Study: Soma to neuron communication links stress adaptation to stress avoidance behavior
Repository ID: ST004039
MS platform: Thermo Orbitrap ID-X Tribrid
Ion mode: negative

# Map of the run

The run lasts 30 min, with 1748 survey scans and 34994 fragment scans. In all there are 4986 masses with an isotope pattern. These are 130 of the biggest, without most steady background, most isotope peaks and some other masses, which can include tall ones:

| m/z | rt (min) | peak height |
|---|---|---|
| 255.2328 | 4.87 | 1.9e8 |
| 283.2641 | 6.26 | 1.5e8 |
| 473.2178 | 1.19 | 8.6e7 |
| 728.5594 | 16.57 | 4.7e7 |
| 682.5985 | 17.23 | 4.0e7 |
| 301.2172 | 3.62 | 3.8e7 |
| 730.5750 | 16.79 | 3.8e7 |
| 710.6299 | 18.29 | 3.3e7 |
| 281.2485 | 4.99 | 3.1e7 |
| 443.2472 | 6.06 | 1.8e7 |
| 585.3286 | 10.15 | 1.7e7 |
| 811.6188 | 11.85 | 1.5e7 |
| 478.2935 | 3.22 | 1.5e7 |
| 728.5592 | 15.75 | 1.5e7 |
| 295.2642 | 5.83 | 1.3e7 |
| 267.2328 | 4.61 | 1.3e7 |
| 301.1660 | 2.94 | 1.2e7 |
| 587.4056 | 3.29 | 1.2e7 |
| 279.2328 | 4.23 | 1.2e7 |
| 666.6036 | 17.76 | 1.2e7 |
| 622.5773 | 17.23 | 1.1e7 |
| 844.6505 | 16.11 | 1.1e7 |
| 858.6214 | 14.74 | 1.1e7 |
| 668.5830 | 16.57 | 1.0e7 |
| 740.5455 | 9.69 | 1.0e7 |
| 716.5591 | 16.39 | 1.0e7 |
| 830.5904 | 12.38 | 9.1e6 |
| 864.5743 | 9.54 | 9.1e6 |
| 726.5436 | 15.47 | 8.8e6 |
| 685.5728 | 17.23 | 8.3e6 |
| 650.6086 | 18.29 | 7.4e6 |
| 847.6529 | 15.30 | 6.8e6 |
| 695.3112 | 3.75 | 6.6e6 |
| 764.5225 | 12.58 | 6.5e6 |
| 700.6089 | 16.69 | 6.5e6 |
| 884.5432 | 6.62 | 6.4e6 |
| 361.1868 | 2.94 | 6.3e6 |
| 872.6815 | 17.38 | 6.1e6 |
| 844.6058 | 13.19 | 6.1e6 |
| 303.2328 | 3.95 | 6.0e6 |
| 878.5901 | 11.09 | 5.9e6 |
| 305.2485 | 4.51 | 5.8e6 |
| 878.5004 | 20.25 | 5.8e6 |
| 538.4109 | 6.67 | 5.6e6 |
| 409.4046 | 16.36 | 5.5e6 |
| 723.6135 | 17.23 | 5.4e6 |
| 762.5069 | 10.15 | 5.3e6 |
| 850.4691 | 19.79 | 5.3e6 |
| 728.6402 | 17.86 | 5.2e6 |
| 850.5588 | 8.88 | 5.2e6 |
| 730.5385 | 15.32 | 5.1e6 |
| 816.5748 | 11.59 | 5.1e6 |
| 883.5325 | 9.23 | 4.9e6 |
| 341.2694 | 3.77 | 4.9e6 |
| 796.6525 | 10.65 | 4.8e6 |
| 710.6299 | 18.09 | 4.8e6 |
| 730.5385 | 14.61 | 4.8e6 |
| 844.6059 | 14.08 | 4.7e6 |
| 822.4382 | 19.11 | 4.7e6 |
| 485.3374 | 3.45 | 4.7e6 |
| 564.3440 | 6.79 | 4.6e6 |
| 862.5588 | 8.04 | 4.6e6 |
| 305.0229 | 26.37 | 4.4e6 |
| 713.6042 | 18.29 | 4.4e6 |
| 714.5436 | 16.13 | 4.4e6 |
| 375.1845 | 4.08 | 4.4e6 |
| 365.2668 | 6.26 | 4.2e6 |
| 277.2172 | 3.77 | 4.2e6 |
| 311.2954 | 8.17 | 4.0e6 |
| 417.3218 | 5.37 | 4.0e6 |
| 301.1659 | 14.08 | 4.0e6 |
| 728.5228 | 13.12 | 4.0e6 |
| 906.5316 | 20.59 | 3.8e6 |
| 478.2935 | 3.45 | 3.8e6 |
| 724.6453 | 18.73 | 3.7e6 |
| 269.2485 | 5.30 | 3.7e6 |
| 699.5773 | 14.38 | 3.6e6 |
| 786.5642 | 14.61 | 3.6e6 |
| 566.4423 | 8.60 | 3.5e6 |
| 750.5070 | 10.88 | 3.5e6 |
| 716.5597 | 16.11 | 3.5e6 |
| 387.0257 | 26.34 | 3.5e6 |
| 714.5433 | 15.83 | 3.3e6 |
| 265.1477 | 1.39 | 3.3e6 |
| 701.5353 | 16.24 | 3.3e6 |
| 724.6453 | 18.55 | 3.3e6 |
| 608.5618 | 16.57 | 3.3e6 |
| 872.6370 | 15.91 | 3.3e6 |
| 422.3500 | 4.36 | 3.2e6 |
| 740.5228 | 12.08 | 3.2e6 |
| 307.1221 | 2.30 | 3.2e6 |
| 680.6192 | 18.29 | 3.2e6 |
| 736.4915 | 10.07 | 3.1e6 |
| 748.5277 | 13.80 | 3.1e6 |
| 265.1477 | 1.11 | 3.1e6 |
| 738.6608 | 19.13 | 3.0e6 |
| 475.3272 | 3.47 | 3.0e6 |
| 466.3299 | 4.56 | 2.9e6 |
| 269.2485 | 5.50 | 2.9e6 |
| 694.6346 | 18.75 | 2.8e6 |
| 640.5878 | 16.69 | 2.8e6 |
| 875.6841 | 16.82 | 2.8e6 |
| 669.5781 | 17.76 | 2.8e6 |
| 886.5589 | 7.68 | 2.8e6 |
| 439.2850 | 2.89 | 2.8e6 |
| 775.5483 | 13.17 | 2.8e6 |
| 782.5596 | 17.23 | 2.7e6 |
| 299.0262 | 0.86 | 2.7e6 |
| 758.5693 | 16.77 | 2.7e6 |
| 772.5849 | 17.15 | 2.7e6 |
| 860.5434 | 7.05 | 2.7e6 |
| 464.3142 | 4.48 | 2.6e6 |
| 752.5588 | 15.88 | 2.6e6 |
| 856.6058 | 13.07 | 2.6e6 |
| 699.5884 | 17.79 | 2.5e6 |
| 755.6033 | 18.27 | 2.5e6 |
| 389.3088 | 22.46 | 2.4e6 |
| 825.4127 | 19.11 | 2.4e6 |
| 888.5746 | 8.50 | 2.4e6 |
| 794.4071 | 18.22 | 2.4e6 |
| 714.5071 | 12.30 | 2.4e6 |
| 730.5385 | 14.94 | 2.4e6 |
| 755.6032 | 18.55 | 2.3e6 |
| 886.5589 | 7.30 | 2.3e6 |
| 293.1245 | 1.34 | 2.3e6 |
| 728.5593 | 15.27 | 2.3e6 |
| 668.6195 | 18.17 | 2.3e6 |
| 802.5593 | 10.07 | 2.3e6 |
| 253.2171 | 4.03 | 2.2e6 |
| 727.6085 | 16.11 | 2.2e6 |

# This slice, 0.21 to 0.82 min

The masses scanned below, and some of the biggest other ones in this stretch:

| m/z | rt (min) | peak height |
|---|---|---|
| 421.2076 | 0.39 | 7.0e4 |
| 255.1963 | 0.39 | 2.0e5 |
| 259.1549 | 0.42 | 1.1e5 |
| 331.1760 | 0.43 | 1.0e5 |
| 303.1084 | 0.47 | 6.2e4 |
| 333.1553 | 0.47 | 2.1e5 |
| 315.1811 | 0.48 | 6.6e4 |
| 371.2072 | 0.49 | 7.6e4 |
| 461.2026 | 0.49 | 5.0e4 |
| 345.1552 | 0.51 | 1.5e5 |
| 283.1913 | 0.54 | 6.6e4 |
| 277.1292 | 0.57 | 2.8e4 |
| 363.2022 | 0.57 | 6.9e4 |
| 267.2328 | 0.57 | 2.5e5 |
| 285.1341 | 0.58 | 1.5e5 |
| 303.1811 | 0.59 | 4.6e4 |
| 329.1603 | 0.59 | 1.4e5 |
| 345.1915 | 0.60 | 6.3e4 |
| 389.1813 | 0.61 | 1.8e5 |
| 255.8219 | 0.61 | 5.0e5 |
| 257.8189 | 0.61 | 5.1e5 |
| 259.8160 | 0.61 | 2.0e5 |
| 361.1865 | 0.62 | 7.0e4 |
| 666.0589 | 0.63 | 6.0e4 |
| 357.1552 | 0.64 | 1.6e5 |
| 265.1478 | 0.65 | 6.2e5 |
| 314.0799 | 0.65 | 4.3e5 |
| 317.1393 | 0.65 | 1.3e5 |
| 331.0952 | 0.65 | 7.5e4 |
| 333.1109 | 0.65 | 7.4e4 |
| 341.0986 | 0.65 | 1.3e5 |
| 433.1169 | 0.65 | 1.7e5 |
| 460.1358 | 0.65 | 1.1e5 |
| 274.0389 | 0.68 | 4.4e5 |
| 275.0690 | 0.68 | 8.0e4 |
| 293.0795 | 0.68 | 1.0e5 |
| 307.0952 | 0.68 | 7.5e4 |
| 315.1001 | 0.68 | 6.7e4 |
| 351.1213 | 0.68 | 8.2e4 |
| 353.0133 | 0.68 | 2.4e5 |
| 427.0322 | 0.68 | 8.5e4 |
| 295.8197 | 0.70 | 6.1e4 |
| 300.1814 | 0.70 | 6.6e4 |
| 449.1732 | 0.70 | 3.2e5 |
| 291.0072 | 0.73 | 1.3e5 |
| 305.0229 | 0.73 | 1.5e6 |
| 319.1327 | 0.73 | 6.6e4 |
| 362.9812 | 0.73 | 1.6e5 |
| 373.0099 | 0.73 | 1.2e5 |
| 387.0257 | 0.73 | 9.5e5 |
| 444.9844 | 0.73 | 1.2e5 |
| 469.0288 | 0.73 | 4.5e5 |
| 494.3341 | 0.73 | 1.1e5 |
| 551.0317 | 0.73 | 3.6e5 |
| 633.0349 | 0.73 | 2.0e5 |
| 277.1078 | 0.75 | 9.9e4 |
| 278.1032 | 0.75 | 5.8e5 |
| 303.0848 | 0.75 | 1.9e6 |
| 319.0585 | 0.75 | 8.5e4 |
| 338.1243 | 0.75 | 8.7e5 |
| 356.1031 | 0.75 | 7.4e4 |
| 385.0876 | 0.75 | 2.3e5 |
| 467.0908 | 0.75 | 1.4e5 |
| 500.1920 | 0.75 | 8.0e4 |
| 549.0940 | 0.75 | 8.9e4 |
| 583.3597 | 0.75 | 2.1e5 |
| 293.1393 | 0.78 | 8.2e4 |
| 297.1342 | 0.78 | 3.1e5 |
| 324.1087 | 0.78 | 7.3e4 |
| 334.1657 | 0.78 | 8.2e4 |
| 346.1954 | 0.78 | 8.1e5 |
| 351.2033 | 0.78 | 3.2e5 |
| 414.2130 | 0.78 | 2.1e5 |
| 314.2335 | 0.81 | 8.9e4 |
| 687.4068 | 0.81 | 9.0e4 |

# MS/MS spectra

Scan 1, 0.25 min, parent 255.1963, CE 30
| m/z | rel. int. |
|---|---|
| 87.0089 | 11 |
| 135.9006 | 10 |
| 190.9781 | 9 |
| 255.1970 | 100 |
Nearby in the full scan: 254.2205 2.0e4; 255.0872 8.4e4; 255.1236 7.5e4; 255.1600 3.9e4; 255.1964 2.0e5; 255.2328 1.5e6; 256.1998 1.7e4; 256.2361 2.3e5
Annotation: Ion formula probably C15H27O3-. The spectrum may be mixed.

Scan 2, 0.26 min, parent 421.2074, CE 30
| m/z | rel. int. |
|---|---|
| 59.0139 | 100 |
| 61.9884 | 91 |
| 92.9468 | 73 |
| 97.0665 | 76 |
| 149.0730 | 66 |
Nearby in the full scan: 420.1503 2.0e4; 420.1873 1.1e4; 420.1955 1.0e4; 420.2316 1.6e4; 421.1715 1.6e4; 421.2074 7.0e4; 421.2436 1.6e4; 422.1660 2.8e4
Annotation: Ion formula probably C19H33O10-. Much of the strong signal is not assigned to this ion.

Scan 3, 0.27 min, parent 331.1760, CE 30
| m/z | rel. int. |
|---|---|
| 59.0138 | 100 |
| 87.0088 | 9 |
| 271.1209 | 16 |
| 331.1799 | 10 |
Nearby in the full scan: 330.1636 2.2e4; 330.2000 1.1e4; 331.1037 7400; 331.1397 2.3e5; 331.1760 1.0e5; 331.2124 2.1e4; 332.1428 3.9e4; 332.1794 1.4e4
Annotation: Composition C16H27O7-; not identified further. Confidence 0.98.
Fragment ions: m/z 331.1799 C16H27O7- precursor | m/z 87.0088 C3H3O3- | m/z 59.0138 C2H3O2-

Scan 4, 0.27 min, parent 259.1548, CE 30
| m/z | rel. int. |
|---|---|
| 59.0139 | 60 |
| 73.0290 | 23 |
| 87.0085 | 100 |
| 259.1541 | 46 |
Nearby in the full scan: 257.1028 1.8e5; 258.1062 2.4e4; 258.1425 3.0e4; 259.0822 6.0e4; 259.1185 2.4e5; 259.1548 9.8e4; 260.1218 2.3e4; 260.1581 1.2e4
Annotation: Composition C13H23O5-; not identified further. Confidence 0.99.
Fragment ions: m/z 259.1541 C13H23O5- precursor | m/z 87.0085 C3H3O3- (loss of C10H20O2) | m/z 73.0290 C3H5O2- (loss of C10H18O3) | m/z 59.0139 C2H3O2-

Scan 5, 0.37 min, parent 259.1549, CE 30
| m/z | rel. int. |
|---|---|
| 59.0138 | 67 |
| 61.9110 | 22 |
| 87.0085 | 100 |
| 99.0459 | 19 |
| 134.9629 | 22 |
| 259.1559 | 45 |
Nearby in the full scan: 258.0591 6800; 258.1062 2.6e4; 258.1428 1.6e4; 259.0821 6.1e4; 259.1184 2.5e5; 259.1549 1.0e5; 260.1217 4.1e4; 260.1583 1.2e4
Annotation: Composition C13H23O5-; not identified further. Confidence 0.96.
Fragment ions: m/z 259.1559 C13H23O5- precursor | m/z 99.0459 C5H7O2- (loss of C8H16O3) | m/z 87.0085 C3H3O3- (loss of C10H20O2) | m/z 59.0138 C2H3O2-

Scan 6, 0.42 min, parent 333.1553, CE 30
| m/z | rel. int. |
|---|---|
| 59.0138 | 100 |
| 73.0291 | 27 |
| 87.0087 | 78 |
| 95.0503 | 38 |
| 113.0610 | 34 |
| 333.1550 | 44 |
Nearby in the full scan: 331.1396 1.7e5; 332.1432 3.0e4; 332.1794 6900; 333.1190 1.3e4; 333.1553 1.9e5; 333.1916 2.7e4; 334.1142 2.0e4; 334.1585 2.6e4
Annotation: Composition C15H25O8-; not identified further. Confidence 0.94.
Fragment ions: m/z 333.1550 C15H25O8- precursor | m/z 113.0610 C6H9O2- | m/z 95.0503 C6H7O- | m/z 87.0087 C3H3O3- | m/z 73.0291 C3H5O2- | m/z 59.0138 C2H3O2-

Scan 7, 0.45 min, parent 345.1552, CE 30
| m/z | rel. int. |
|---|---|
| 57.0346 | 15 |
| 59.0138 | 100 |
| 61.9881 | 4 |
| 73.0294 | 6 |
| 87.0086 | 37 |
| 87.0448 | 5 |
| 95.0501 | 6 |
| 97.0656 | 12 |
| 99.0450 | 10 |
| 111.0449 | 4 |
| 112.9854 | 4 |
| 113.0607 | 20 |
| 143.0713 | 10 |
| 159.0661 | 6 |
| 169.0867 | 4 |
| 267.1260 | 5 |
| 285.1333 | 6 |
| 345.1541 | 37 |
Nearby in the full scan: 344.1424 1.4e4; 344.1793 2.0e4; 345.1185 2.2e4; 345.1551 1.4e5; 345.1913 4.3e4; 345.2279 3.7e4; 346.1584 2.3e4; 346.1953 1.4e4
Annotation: Composition C16H25O8-; not identified further. Confidence 0.97.
Fragment ions: m/z 345.1541 C16H25O8- precursor | m/z 285.1333 C14H21O6- (loss of C2H4O2) | m/z 159.0661 C7H11O4- (loss of C9H14O4) | m/z 143.0713 C7H11O3- | m/z 113.0607 C6H9O2- | m/z 111.0449 C6H7O2- | m/z 99.0450 C5H7O2- | m/z 97.0656 C6H9O- | m/z 95.0501 C6H7O- | m/z 87.0448 C4H7O2- | m/z 87.0086 C3H3O3- | m/z 73.0294 C3H5O2- | m/z 59.0138 C2H3O2- | m/z 57.0346 C3H5O-

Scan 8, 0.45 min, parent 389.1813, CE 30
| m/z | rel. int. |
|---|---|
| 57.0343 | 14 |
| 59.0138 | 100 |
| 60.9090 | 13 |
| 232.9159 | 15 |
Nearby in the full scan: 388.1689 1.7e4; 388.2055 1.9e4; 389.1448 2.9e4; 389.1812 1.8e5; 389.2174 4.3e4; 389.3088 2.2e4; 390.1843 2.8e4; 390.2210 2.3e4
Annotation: Composition C18H29O9-; not identified further. Confidence 0.93.
Fragment ions: m/z 59.0138 C2H3O2- | m/z 57.0343 C3H5O-

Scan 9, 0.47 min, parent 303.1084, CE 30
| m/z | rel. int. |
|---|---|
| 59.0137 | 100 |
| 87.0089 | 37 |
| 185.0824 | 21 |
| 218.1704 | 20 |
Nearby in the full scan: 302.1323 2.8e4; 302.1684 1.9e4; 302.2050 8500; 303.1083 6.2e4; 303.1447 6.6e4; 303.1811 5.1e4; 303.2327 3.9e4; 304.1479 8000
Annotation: Composition C13H19O8-; not identified further. Confidence 0.93.
Fragment ions: m/z 185.0824 C9H13O4- (loss of C4H6O4) | m/z 87.0089 C3H3O3- | m/z 59.0137 C2H3O2-

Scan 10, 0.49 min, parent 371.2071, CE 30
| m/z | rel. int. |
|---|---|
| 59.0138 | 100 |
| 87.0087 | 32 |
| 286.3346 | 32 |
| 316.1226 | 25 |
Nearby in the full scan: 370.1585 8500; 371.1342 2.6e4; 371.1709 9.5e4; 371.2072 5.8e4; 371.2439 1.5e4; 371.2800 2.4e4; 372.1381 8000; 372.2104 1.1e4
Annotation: Composition C19H31O7-; not identified further. Confidence 0.97.
Fragment ions: m/z 87.0087 C3H3O3- | m/z 59.0138 C2H3O2-

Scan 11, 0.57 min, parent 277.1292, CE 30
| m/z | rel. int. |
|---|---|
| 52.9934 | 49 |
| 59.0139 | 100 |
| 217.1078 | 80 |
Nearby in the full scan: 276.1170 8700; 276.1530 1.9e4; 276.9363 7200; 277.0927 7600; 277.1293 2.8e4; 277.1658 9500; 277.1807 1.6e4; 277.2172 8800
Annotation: Composition C12H21O7-; not identified further. Confidence 0.92.
Fragment ions: m/z 217.1078 C10H17O5- (loss of C2H4O2) | m/z 59.0139 C2H3O2-

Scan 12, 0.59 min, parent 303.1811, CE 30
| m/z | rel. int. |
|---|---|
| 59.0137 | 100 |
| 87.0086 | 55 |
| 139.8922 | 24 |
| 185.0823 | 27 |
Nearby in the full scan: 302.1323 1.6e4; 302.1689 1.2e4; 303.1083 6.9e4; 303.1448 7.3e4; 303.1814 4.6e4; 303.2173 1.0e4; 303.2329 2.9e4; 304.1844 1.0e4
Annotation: Composition C15H27O6-; not identified further. Confidence 0.92.
Fragment ions: m/z 185.0823 C9H13O4- (loss of C6H14O2) | m/z 87.0086 C3H3O3- | m/z 59.0137 C2H3O2-

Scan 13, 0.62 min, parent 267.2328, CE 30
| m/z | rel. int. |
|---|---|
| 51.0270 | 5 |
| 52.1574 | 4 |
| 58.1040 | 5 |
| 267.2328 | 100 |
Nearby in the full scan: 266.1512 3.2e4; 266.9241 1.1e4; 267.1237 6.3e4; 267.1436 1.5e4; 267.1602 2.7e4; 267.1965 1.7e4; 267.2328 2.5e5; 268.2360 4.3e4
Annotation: Composition C17H31O2-; not identified further. A better scan would help confirm this.

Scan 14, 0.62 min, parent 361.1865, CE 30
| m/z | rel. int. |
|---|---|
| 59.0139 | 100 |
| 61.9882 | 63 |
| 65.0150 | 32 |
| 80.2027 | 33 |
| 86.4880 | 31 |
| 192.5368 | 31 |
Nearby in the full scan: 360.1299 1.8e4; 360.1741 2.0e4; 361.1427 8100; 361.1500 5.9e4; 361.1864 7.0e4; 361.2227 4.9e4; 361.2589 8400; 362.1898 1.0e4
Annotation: Ion formula probably C17H29O8-. Much of the strong signal is not assigned to this ion. The spectrum may be mixed.

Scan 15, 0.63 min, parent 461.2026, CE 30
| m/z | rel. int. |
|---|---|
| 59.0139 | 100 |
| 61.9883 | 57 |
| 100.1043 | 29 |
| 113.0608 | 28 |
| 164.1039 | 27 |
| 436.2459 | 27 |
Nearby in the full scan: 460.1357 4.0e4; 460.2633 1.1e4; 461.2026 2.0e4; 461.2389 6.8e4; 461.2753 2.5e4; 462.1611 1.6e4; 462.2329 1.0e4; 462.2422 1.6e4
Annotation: Ion formula probably C21H33O11-. A better scan would help confirm this. The spectrum may be mixed.

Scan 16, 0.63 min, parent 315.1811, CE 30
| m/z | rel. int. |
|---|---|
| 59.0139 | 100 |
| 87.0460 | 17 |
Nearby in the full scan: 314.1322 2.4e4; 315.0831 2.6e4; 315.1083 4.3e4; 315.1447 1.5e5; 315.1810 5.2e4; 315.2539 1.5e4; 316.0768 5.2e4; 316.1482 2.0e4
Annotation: Composition C16H27O6-; not identified further. Confidence 0.95.
Fragment ions: m/z 87.0460 C4H7O2- | m/z 59.0139 C2H3O2-

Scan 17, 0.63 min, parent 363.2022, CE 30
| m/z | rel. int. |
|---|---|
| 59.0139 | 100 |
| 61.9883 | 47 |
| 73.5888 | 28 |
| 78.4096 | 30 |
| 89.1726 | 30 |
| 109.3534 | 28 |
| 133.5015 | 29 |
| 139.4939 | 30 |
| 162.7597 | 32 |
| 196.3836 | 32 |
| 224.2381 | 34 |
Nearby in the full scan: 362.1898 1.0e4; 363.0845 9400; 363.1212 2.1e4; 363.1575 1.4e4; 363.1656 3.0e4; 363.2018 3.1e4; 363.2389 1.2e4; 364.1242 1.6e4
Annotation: Ion formula probably C17H31O8-. A better scan would help confirm this. Much of the strong signal is not assigned to this ion. The spectrum may be mixed.

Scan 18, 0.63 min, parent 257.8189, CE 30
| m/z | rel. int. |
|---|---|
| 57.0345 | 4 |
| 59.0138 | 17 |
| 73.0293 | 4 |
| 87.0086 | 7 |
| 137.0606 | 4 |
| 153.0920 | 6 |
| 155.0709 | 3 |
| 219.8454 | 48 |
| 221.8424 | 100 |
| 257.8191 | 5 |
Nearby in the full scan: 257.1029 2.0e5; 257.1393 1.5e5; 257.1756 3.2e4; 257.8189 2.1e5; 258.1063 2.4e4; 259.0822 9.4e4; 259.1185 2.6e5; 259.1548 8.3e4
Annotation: Reads as inorganic or metal-containing ion. A better scan would help confirm this. Confidence 0.78. The spectrum may be mixed.

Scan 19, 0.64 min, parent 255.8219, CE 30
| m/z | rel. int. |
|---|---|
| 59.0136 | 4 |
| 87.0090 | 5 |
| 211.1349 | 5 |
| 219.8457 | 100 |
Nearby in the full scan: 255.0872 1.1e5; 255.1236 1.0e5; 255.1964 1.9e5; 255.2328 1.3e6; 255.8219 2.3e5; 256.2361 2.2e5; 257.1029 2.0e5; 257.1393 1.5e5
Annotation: Reads as inorganic or metal-containing ion. Confidence 0.65. The spectrum may be mixed.

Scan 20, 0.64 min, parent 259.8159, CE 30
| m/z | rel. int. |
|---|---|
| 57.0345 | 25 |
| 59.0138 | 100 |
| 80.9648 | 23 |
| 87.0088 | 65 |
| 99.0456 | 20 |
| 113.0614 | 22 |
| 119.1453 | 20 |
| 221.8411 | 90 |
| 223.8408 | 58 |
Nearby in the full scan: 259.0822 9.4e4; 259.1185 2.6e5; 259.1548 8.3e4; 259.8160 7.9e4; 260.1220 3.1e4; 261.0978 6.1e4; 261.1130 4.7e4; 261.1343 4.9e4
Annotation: Losses from the precursor: HCl to 223.8408. The spectrum may be mixed.

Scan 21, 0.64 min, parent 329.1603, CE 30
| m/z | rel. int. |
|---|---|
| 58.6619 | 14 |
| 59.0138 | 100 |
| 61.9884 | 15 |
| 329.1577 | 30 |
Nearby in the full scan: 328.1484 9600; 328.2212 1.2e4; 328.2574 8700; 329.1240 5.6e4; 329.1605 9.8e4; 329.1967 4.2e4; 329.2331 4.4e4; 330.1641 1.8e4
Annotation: Composition C16H25O7-; not identified further. A better scan would help confirm this. Confidence 0.96. The spectrum may be mixed.
Fragment ions: m/z 329.1577 C16H25O7- precursor | m/z 59.0138 C2H3O2-

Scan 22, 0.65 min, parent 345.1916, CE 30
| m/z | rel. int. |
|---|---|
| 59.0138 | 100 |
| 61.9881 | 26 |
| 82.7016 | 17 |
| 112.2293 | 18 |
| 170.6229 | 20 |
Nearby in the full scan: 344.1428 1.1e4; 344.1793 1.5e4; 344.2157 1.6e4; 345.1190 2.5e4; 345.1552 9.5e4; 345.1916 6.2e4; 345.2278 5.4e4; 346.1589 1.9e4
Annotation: Ion formula probably C17H29O7-. Confidence 0.64. The spectrum may be mixed.
Fragment ions: m/z 59.0138 C2H3O2-

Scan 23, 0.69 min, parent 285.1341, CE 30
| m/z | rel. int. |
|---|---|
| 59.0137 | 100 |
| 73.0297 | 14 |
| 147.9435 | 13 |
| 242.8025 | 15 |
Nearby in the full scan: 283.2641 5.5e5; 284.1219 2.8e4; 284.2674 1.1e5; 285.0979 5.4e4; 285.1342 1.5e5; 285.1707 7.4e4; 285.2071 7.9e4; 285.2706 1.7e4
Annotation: Composition C14H21O6-; not identified further. Confidence 0.90.
Fragment ions: m/z 73.0297 C3H5O2- | m/z 59.0137 C2H3O2-

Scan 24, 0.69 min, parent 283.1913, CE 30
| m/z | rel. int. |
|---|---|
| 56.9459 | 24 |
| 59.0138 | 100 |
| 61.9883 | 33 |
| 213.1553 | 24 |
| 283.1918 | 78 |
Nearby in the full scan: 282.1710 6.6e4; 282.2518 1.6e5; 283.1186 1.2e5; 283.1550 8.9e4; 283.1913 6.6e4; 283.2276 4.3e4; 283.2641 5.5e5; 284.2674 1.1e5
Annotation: Composition C16H27O4-; not identified further. Confidence 0.92.
Fragment ions: m/z 283.1918 C16H27O4- precursor | m/z 59.0138 C2H3O2-

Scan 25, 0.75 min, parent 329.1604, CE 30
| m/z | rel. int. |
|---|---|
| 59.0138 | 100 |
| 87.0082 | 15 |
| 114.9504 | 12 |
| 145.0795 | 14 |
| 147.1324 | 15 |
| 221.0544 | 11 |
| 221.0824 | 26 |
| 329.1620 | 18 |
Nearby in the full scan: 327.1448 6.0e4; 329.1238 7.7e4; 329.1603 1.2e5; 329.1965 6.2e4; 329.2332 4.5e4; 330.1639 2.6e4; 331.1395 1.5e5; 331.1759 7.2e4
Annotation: Ion formula probably C16H25O7-. A better scan would help confirm this. Confidence 0.82. The spectrum may be mixed.
Fragment ions: m/z 329.1620 C16H25O7- precursor | m/z 87.0082 C3H3O3- | m/z 59.0138 C2H3O2-

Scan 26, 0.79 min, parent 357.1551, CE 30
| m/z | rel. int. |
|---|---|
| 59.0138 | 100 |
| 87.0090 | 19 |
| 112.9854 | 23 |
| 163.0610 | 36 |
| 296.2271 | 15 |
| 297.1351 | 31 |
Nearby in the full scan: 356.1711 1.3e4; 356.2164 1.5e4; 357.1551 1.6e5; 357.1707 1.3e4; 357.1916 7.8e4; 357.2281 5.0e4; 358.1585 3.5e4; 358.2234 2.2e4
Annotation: Ion formula probably C17H25O8-. Confidence 0.67.
Fragment ions: m/z 297.1351 C15H21O6- (loss of C2H4O2) | m/z 163.0610 C6H11O5- (loss of C11H14O3) | m/z 87.0090 C3H3O3- | m/z 59.0138 C2H3O2-

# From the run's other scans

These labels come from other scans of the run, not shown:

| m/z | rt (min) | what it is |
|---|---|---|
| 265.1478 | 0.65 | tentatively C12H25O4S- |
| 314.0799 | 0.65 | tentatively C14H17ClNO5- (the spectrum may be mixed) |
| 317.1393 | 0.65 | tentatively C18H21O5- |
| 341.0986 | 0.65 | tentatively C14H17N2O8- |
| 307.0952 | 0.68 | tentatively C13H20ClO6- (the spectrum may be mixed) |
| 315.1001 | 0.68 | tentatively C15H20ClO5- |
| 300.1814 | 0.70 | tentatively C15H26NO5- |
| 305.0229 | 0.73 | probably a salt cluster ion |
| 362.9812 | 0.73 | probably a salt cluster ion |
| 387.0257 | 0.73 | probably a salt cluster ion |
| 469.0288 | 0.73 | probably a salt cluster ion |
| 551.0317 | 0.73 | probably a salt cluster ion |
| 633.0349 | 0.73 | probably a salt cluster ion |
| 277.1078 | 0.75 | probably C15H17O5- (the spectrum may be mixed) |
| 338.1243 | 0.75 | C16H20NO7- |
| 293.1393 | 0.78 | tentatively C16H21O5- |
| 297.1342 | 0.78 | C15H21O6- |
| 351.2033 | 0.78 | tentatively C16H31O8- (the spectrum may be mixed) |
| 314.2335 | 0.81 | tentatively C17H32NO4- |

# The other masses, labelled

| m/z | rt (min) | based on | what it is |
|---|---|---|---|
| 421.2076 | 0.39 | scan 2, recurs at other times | tentatively C19H33O10- (the spectrum may be mixed) (perhaps background, or a peak's tail) |
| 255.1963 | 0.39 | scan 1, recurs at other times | tentatively C15H27O3- (the spectrum may be mixed) (perhaps background, or a peak's tail) |
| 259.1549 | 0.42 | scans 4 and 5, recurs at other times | C13H23O5- (perhaps background, or a peak's tail) |
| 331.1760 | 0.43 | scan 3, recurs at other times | C16H27O7- (perhaps background, or a peak's tail) |
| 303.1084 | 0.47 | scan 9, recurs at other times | C13H19O8- (perhaps background, or a peak's tail) |
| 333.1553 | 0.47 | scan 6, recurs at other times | C15H25O8- (perhaps background, or a peak's tail) |
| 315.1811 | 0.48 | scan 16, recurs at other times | C16H27O6- (perhaps background, or a peak's tail) |
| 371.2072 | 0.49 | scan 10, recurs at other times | C19H31O7- (perhaps background, or a peak's tail) |
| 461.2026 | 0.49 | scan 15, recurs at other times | tentatively C21H33O11- (the spectrum may be mixed) (perhaps background, or a peak's tail) |
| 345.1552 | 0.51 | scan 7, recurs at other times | C16H25O8- (perhaps background, or a peak's tail) |
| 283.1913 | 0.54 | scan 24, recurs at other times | C16H27O4- (perhaps background, or a peak's tail) |
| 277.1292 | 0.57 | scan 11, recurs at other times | C12H21O7- (perhaps background, or a peak's tail) |
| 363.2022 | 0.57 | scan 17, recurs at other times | tentatively C17H31O8- (the spectrum may be mixed) (perhaps background, or a peak's tail) |
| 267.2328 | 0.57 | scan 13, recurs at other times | probably C17H31O2- (perhaps background, or a peak's tail) |
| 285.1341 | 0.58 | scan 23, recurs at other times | C14H21O6- (perhaps background, or a peak's tail) |
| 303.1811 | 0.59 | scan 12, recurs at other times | C15H27O6- (perhaps background, or a peak's tail) |
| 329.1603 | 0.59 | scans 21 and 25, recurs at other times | probably C16H25O7- (the spectrum may be mixed) (perhaps background, or a peak's tail) |
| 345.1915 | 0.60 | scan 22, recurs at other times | tentatively C17H29O7- (the spectrum may be mixed) (perhaps background, or a peak's tail) |
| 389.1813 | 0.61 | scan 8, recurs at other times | C18H29O9- (perhaps background, or a peak's tail) |
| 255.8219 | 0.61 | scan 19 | probably an inorganic or metal-containing ion |
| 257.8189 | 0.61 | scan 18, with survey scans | probably an isotope peak of 255.8219 |
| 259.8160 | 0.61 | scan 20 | unlabelled |
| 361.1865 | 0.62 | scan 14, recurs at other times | tentatively C17H29O8- (the spectrum may be mixed) (perhaps background, or a peak's tail) |
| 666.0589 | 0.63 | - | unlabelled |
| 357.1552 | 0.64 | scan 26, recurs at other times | tentatively C17H25O8- (perhaps background, or a peak's tail) |
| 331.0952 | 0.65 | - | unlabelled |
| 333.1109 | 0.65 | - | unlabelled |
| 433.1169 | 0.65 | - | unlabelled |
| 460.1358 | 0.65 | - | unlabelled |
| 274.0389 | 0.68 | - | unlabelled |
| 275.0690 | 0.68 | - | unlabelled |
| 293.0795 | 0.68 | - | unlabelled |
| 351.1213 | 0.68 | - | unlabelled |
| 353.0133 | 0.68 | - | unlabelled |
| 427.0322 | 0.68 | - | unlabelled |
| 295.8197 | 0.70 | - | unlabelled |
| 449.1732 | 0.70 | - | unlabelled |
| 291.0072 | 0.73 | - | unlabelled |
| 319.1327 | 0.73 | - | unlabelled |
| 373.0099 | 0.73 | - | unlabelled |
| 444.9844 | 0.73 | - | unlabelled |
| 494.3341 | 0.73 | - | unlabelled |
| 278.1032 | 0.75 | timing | probably [M-H]- of the molecule that gives 338.1243 (C14H17NO5) |
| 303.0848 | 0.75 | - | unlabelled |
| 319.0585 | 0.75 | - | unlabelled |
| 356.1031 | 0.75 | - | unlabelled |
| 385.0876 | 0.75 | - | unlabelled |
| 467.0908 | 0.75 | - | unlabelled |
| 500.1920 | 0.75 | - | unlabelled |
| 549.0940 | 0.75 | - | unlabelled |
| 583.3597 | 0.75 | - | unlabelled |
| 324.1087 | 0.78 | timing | probably [M+HCOO]- of the molecule that gives 338.1243 (C14H17NO5) |
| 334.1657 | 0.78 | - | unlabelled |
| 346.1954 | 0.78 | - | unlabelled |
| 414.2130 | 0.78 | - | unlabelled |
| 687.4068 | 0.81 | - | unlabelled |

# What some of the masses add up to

- At 0.75 min, 3 masses probably come from one molecule, C14H17NO5: 338.1243 [M+CH3COO]-, 278.1032 [M-H]- and 324.1087 [M+HCOO]-.